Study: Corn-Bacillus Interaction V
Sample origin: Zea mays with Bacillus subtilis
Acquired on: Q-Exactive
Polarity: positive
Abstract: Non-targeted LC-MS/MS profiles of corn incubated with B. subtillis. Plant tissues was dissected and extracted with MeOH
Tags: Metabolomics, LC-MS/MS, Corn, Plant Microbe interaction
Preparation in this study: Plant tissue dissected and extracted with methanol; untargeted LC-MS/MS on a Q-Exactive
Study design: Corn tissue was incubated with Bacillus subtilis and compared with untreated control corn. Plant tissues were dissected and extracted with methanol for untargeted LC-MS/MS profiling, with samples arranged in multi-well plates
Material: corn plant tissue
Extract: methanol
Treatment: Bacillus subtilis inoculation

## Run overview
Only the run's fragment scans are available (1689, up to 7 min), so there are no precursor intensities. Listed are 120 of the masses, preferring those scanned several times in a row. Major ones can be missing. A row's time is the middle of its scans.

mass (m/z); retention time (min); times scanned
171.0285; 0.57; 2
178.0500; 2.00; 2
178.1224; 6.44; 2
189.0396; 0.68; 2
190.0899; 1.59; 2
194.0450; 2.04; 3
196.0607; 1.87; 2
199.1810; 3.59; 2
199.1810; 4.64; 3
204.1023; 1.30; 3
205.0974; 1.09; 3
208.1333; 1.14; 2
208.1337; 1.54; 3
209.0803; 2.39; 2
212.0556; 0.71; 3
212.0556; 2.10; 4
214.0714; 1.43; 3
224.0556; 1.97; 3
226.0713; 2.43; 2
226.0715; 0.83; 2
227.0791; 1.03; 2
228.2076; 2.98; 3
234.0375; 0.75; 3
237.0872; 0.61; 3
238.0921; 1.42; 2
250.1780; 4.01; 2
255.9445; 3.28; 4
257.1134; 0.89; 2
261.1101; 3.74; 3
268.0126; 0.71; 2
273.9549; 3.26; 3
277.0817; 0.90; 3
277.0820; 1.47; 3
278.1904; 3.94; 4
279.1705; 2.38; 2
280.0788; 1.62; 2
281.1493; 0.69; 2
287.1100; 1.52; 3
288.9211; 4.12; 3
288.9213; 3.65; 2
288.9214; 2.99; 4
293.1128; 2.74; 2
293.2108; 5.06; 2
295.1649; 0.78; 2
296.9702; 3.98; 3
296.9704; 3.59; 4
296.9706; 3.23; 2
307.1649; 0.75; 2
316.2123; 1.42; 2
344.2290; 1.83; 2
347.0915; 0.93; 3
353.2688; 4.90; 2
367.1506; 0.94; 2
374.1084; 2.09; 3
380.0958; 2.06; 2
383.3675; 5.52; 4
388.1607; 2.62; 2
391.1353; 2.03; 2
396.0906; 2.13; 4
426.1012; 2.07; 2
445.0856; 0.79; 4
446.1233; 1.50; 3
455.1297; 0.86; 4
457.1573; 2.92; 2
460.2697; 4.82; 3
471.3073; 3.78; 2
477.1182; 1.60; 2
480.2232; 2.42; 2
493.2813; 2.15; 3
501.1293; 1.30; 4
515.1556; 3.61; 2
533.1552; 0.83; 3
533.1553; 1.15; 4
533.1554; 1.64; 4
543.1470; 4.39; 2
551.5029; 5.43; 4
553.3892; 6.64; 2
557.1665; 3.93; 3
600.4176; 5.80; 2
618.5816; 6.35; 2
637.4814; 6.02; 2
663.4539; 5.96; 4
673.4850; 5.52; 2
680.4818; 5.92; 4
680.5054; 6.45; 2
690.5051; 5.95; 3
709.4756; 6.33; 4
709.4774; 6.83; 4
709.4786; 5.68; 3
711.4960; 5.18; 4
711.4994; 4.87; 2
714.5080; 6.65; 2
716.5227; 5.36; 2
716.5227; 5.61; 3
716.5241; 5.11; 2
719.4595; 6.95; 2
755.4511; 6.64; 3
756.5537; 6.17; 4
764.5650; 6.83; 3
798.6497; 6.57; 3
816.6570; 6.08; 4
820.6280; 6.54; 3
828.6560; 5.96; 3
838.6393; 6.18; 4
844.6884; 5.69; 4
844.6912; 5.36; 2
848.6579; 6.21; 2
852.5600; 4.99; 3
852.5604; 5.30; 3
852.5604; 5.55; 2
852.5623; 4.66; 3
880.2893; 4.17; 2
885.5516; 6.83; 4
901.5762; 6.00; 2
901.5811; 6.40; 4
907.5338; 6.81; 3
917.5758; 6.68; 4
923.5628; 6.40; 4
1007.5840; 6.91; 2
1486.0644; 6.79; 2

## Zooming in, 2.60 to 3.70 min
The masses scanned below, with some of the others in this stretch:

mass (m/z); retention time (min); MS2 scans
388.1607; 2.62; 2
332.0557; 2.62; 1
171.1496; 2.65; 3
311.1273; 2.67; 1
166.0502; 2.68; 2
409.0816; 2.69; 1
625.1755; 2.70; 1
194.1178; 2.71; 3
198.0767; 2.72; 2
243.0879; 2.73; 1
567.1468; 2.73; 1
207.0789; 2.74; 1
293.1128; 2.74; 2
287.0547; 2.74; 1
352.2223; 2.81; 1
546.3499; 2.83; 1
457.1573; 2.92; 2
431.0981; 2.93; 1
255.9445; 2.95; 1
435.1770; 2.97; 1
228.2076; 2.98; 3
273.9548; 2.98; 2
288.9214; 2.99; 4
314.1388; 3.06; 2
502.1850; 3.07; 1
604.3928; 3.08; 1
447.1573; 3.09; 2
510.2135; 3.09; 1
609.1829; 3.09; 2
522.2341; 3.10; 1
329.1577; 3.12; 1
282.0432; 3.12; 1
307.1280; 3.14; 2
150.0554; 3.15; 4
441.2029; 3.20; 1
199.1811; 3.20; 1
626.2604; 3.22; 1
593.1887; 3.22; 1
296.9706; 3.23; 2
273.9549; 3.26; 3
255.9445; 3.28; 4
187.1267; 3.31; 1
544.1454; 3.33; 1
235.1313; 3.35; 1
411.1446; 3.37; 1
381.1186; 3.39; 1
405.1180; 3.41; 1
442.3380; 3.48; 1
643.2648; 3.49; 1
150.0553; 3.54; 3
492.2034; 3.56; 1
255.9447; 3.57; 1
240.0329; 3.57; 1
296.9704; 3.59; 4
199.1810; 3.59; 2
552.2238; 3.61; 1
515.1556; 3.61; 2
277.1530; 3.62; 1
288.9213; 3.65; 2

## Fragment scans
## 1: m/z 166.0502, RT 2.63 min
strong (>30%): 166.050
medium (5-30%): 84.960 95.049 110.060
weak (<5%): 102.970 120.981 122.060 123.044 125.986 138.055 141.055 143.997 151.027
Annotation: Likely calcium adduct ion: CaC2H12N3O3+. Estimated probability 0.59.

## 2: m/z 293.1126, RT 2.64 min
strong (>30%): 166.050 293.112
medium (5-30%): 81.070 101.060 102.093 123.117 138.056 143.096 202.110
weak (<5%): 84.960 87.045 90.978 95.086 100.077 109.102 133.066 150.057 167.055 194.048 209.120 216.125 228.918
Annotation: Formula candidates: C14H17N2O5+, score 0.60. If right, neutral C14H16N2O5, [M+H]+. If C14H17N2O5+: assigned product ions: 166.050 C8H8NO3+, 138.056 C7H8NO2+, 101.060 C5H9O2+, 81.070 C6H9+. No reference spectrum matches.

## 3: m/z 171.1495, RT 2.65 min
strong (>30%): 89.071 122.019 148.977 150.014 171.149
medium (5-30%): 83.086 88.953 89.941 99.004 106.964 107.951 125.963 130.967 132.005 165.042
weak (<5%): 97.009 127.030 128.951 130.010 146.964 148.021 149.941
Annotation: Ion formula probably C9H19N2O+. This spectrum alone may not be enough to confirm it. Much of the strong signal is not assigned to this ion.

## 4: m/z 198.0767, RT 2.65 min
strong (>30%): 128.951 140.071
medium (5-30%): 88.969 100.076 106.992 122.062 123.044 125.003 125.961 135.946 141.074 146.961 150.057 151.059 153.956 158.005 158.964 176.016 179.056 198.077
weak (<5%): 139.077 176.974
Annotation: Ion formula probably C9H12NO4+. This spectrum alone may not be enough to confirm it. Much of the strong signal is not assigned to this ion.

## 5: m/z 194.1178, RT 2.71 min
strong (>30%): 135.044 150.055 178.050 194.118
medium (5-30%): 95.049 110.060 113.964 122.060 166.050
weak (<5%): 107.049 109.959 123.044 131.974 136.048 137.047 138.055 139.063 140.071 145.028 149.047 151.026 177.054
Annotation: Ion C11H16NO2+, likely [M+H]+ of C11H15NO2; structure open. Estimated probability 0.72.
Assigned peaks: m/z 95.049 C6H7O+; m/z 107.049 C7H7O+; m/z 110.060 C6H8NO+; m/z 122.060 C7H8NO+; m/z 123.044 C7H7O2+; m/z 135.044 C8H7O2+; m/z 140.071 C7H10NO2+; m/z 150.055 C8H8NO2+; m/z 194.118 C11H16NO2+ precursor

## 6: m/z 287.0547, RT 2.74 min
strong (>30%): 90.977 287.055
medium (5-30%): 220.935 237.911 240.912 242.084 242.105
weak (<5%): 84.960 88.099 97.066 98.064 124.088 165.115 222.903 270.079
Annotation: Likely inorganic or metal-containing ion. Estimated probability 0.80.

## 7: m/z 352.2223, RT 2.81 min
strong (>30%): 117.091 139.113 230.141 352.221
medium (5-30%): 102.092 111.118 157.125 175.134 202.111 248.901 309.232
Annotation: Small ions: 111.118 C8H15+, 102.092 C5H12NO+. No confident formula. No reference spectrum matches.

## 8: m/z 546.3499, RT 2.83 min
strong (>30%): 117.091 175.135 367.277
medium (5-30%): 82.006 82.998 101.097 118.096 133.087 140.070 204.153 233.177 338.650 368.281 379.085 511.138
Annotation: The ion is C24H52NO12+. A better scan would help confirm this. Estimated probability 0.92.
Assigned peaks: m/z 101.097 C6H13O+; m/z 117.091 C6H13O2+; m/z 133.087 C6H13O3+; m/z 175.135 C12H17N+•; m/z 233.177 C15H23NO+•

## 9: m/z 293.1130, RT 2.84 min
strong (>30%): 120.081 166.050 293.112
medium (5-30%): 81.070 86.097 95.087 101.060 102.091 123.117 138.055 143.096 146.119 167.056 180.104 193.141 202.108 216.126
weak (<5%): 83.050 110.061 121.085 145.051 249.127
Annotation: Formula candidates: C14H17N2O5+, score 0.64. If right, neutral C14H16N2O5, [M+H]+. If C14H17N2O5+: fragments: 166.050 C8H8NO3+, 138.055 C7H8NO2+, 120.081 C8H10N+, 110.061 C6H8NO+, 102.091 C5H12NO+, 101.060 C5H9O2+, 95.087 C7H11+, 86.097 C5H12N+, 81.070 C6H9+. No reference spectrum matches.

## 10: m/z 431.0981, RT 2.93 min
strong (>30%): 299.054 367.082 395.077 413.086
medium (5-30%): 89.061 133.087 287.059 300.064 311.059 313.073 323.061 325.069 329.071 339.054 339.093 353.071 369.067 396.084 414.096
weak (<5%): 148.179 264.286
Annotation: Ion C21H19O10+, likely [M+H]+ of C21H18O10; structure open. Estimated probability 0.87.
Ranked candidates for C21H18O10 [M+H]+: Derhamnosylmaysin, CC1OC(c2c(O)cc3oc(-c4ccc(O)c(O)c4)cc(=O)c3c2O)C(O)C(O)C1=O, p=0.12; something else, p=0.88
Assigned peaks: m/z 89.061 C4H9O2+; m/z 299.054 C16H11O6+; m/z 300.064 C16H12O6+•; m/z 325.069 C18H13O6+; m/z 367.082 C20H15O7+; m/z 395.077 C21H15O8+; m/z 413.086 C21H17O9+

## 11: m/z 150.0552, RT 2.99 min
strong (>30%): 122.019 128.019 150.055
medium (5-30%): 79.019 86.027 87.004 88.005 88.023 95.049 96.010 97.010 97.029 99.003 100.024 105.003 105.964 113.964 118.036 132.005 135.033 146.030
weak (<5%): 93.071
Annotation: Ion formula probably C8H8NO2+. A better scan would help confirm this. Much of the strong signal is not assigned to this ion.

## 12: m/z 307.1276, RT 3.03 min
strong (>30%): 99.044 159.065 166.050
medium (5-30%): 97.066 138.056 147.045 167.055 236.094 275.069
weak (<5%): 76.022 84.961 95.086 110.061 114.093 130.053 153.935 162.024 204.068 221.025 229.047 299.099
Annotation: Small ions: 97.066 C6H9O+. Formula candidates: C15H19N2O5+, score 0.11. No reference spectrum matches.

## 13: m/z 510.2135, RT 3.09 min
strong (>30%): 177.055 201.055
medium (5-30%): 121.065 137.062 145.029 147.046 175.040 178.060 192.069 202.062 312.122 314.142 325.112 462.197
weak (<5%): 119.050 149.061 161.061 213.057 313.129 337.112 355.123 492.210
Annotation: Likely Erythro-canabisine H, COc1cc(C(O)C(CO)Oc2ccc(C=CC(=O)NCCc3ccc(O)cc3)cc2OC)ccc1O (C28H31NO8, [M+H]+). Estimated probability 0.75. Class: Lignan glycosides.
Ranked candidates for C28H31NO8 [M+H]+: Erythro-canabisine H, COc1cc(C(O)C(CO)Oc2ccc(C=CC(=O)NCCc3ccc(O)cc3)cc2OC)ccc1O, p=0.75; something else, p=0.25
Assigned peaks: m/z 121.065 C8H9O+ (*CCc1ccc(O)cc1); m/z 145.029 C9H5O2+; m/z 177.055 C10H9O3+ feruloyl acylium; m/z 201.055 C12H9O3+; m/z 312.122 C18H18NO4+ (*Oc1ccc(C=CC(=O)NCCc2ccc(O)cc2)cc1OC)

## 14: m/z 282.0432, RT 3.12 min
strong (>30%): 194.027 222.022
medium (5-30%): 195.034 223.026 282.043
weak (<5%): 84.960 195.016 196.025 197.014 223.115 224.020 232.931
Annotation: Ion formula probably C12H12NO5S+. Estimated probability 0.60.
Assigned peaks: m/z 194.027 C9H8NO2S+; m/z 195.034 C9H9NO2S+•; m/z 222.022 C10H8NO3S+; m/z 282.043 C12H12NO5S+ precursor

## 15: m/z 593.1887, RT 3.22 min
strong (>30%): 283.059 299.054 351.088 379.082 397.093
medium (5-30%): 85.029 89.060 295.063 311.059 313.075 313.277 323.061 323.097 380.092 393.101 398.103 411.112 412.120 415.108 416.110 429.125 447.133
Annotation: Ion C28H33O14+, likely [M+H]+ of C28H32O14; structure open. Estimated probability 0.96.
Assigned peaks: m/z 85.029 C4H5O2+; m/z 89.060 C4H9O2+; m/z 283.059 C16H11O5+; m/z 299.054 C16H11O6+; m/z 313.075 C10H17O11+; m/z 323.061 C11H15O11+; m/z 323.097 C12H19O10+; m/z 351.088 C20H15O6+; m/z 380.092 C21H16O7+•; m/z 393.101 C15H21O12+; m/z 397.093 C21H17O8+; m/z 411.112 C15H23O13+; m/z 415.108 C14H23O14+; m/z 429.125 C15H25O14+

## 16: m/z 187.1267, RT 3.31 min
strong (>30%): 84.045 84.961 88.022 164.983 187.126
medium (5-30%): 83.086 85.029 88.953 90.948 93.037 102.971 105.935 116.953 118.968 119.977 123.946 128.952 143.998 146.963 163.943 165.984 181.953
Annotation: Ion formula probably C9H19N2S+. Much of the strong signal is not assigned to this ion.

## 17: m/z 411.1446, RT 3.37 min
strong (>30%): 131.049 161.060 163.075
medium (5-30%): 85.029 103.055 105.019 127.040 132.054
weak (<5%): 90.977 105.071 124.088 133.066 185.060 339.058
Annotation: Ion formula probably C23H23O7+. Estimated probability 0.70.
Assigned peaks: m/z 85.029 C4H5O2+; m/z 103.055 C8H7+; m/z 105.019 C3H5O4+; m/z 131.049 C9H7O+; m/z 161.060 C10H9O2+; m/z 163.075 C10H11O2+; m/z 185.060 C12H9O2+

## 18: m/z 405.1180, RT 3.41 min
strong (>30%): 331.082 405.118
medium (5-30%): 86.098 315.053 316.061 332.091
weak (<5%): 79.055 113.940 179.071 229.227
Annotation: Ion C20H21O9+, likely [M+H]+ of C20H20O9; structure open. Estimated probability 0.89. Class: Flavonoids.
Assigned peaks: m/z 179.071 C10H11O3+; m/z 331.082 C17H15O7+; m/z 332.091 C17H16O7+•; m/z 405.118 C20H21O9+ precursor

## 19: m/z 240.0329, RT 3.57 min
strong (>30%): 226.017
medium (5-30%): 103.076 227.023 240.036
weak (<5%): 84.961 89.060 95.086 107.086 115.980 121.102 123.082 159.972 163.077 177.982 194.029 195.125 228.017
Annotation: Ion C10H10NO4S+, likely [M+H]+ of C10H9NO4S; structure open. Estimated probability 0.76.
Assigned peaks: m/z 226.017 C9H8NO4S+; m/z 227.023 C9H9NO4S+•

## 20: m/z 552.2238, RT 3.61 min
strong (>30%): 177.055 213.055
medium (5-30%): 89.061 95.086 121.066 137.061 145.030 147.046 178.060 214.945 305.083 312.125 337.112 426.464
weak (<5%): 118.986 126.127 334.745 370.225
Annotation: Small ions: 137.061 C8H9O2+, 95.086 C7H11+, 89.061 C4H9O2+. No confident formula. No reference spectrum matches.

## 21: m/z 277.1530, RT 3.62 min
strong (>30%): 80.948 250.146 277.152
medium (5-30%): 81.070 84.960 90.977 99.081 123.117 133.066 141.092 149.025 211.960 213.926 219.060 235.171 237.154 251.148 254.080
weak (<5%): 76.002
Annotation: Small ions: 123.117 C9H15+, 99.081 C6H11O+, 81.070 C6H9+. No confident formula. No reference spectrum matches.

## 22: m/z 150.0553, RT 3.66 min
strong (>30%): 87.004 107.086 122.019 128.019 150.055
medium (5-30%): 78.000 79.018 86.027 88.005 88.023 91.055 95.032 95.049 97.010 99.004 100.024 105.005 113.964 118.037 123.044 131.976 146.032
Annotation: Ion formula probably C8H8NO2+. May be an in-source fragment. Much of the strong signal is not assigned to this ion.

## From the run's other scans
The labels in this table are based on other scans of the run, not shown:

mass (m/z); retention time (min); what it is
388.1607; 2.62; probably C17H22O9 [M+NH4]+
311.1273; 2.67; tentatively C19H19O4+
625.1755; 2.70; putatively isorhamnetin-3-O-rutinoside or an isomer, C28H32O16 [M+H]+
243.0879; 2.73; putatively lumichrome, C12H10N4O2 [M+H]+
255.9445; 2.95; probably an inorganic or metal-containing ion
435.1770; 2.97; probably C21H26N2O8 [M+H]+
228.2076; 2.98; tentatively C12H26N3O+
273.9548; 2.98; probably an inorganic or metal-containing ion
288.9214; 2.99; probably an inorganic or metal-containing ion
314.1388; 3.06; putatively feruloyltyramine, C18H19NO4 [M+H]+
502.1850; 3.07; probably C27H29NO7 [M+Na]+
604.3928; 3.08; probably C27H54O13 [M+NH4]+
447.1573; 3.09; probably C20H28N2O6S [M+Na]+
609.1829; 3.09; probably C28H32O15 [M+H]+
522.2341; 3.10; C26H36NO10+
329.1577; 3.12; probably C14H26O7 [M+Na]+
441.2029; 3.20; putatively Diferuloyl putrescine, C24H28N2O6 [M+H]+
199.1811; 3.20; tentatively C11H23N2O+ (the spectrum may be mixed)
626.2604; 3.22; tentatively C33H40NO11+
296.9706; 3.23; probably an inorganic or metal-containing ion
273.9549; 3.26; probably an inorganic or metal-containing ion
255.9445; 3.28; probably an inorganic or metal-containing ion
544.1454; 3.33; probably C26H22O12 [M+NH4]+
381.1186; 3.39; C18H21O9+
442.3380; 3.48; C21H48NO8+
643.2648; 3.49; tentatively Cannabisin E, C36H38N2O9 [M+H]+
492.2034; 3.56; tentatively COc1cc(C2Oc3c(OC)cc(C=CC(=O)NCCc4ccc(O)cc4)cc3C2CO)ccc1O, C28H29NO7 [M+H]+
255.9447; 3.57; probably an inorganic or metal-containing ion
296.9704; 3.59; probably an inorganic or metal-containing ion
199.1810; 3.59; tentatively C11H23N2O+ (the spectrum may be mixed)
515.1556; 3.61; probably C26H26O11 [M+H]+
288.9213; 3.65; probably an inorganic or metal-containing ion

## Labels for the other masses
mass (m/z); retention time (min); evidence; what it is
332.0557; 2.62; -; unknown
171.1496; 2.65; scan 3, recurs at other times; tentatively C9H19N2O+ (the spectrum may be mixed) (perhaps background, or a peak's tail)
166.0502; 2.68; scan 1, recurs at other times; probably a calcium adduct ion (perhaps background, or a peak's tail)
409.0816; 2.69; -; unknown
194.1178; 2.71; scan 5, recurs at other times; probably C11H15NO2 [M+H]+ (perhaps background, or a peak's tail)
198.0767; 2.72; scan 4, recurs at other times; tentatively C9H12NO4+ (the spectrum may be mixed) (perhaps background, or a peak's tail)
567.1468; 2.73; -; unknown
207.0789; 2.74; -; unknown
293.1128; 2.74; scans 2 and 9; unknown
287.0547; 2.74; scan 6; probably an inorganic or metal-containing ion
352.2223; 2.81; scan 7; unknown
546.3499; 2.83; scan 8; probably C24H52NO12+
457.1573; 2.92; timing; probably [M+Na]+ of the molecule that gives 435.1770 (C21H26N2O8)
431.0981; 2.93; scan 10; probably C21H18O10 [M+H]+
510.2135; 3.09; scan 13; likely Erythro-canabisine H, C28H31NO8 [M+H]+
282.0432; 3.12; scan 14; tentatively C12H12NO5S+
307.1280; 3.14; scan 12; unknown
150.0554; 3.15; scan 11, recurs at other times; tentatively C8H8NO2+ (the spectrum may be mixed) (perhaps background, or a peak's tail)
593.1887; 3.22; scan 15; probably C28H32O14 [M+H]+
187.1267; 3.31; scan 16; tentatively C9H19N2S+ (the spectrum may be mixed)
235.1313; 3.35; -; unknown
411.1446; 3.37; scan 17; tentatively C23H23O7+
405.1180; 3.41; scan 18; probably C20H20O9 [M+H]+
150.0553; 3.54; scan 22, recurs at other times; tentatively C8H8NO2+ (the spectrum may be mixed) (perhaps background, or a peak's tail)
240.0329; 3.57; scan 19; probably C10H9NO4S [M+H]+
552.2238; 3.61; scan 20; unknown
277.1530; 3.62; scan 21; unknown

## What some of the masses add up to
- At 2.97 min, 2 masses probably come from one molecule, C21H26N2O8: 435.1770 [M+H]+ and 457.1573 [M+Na]+.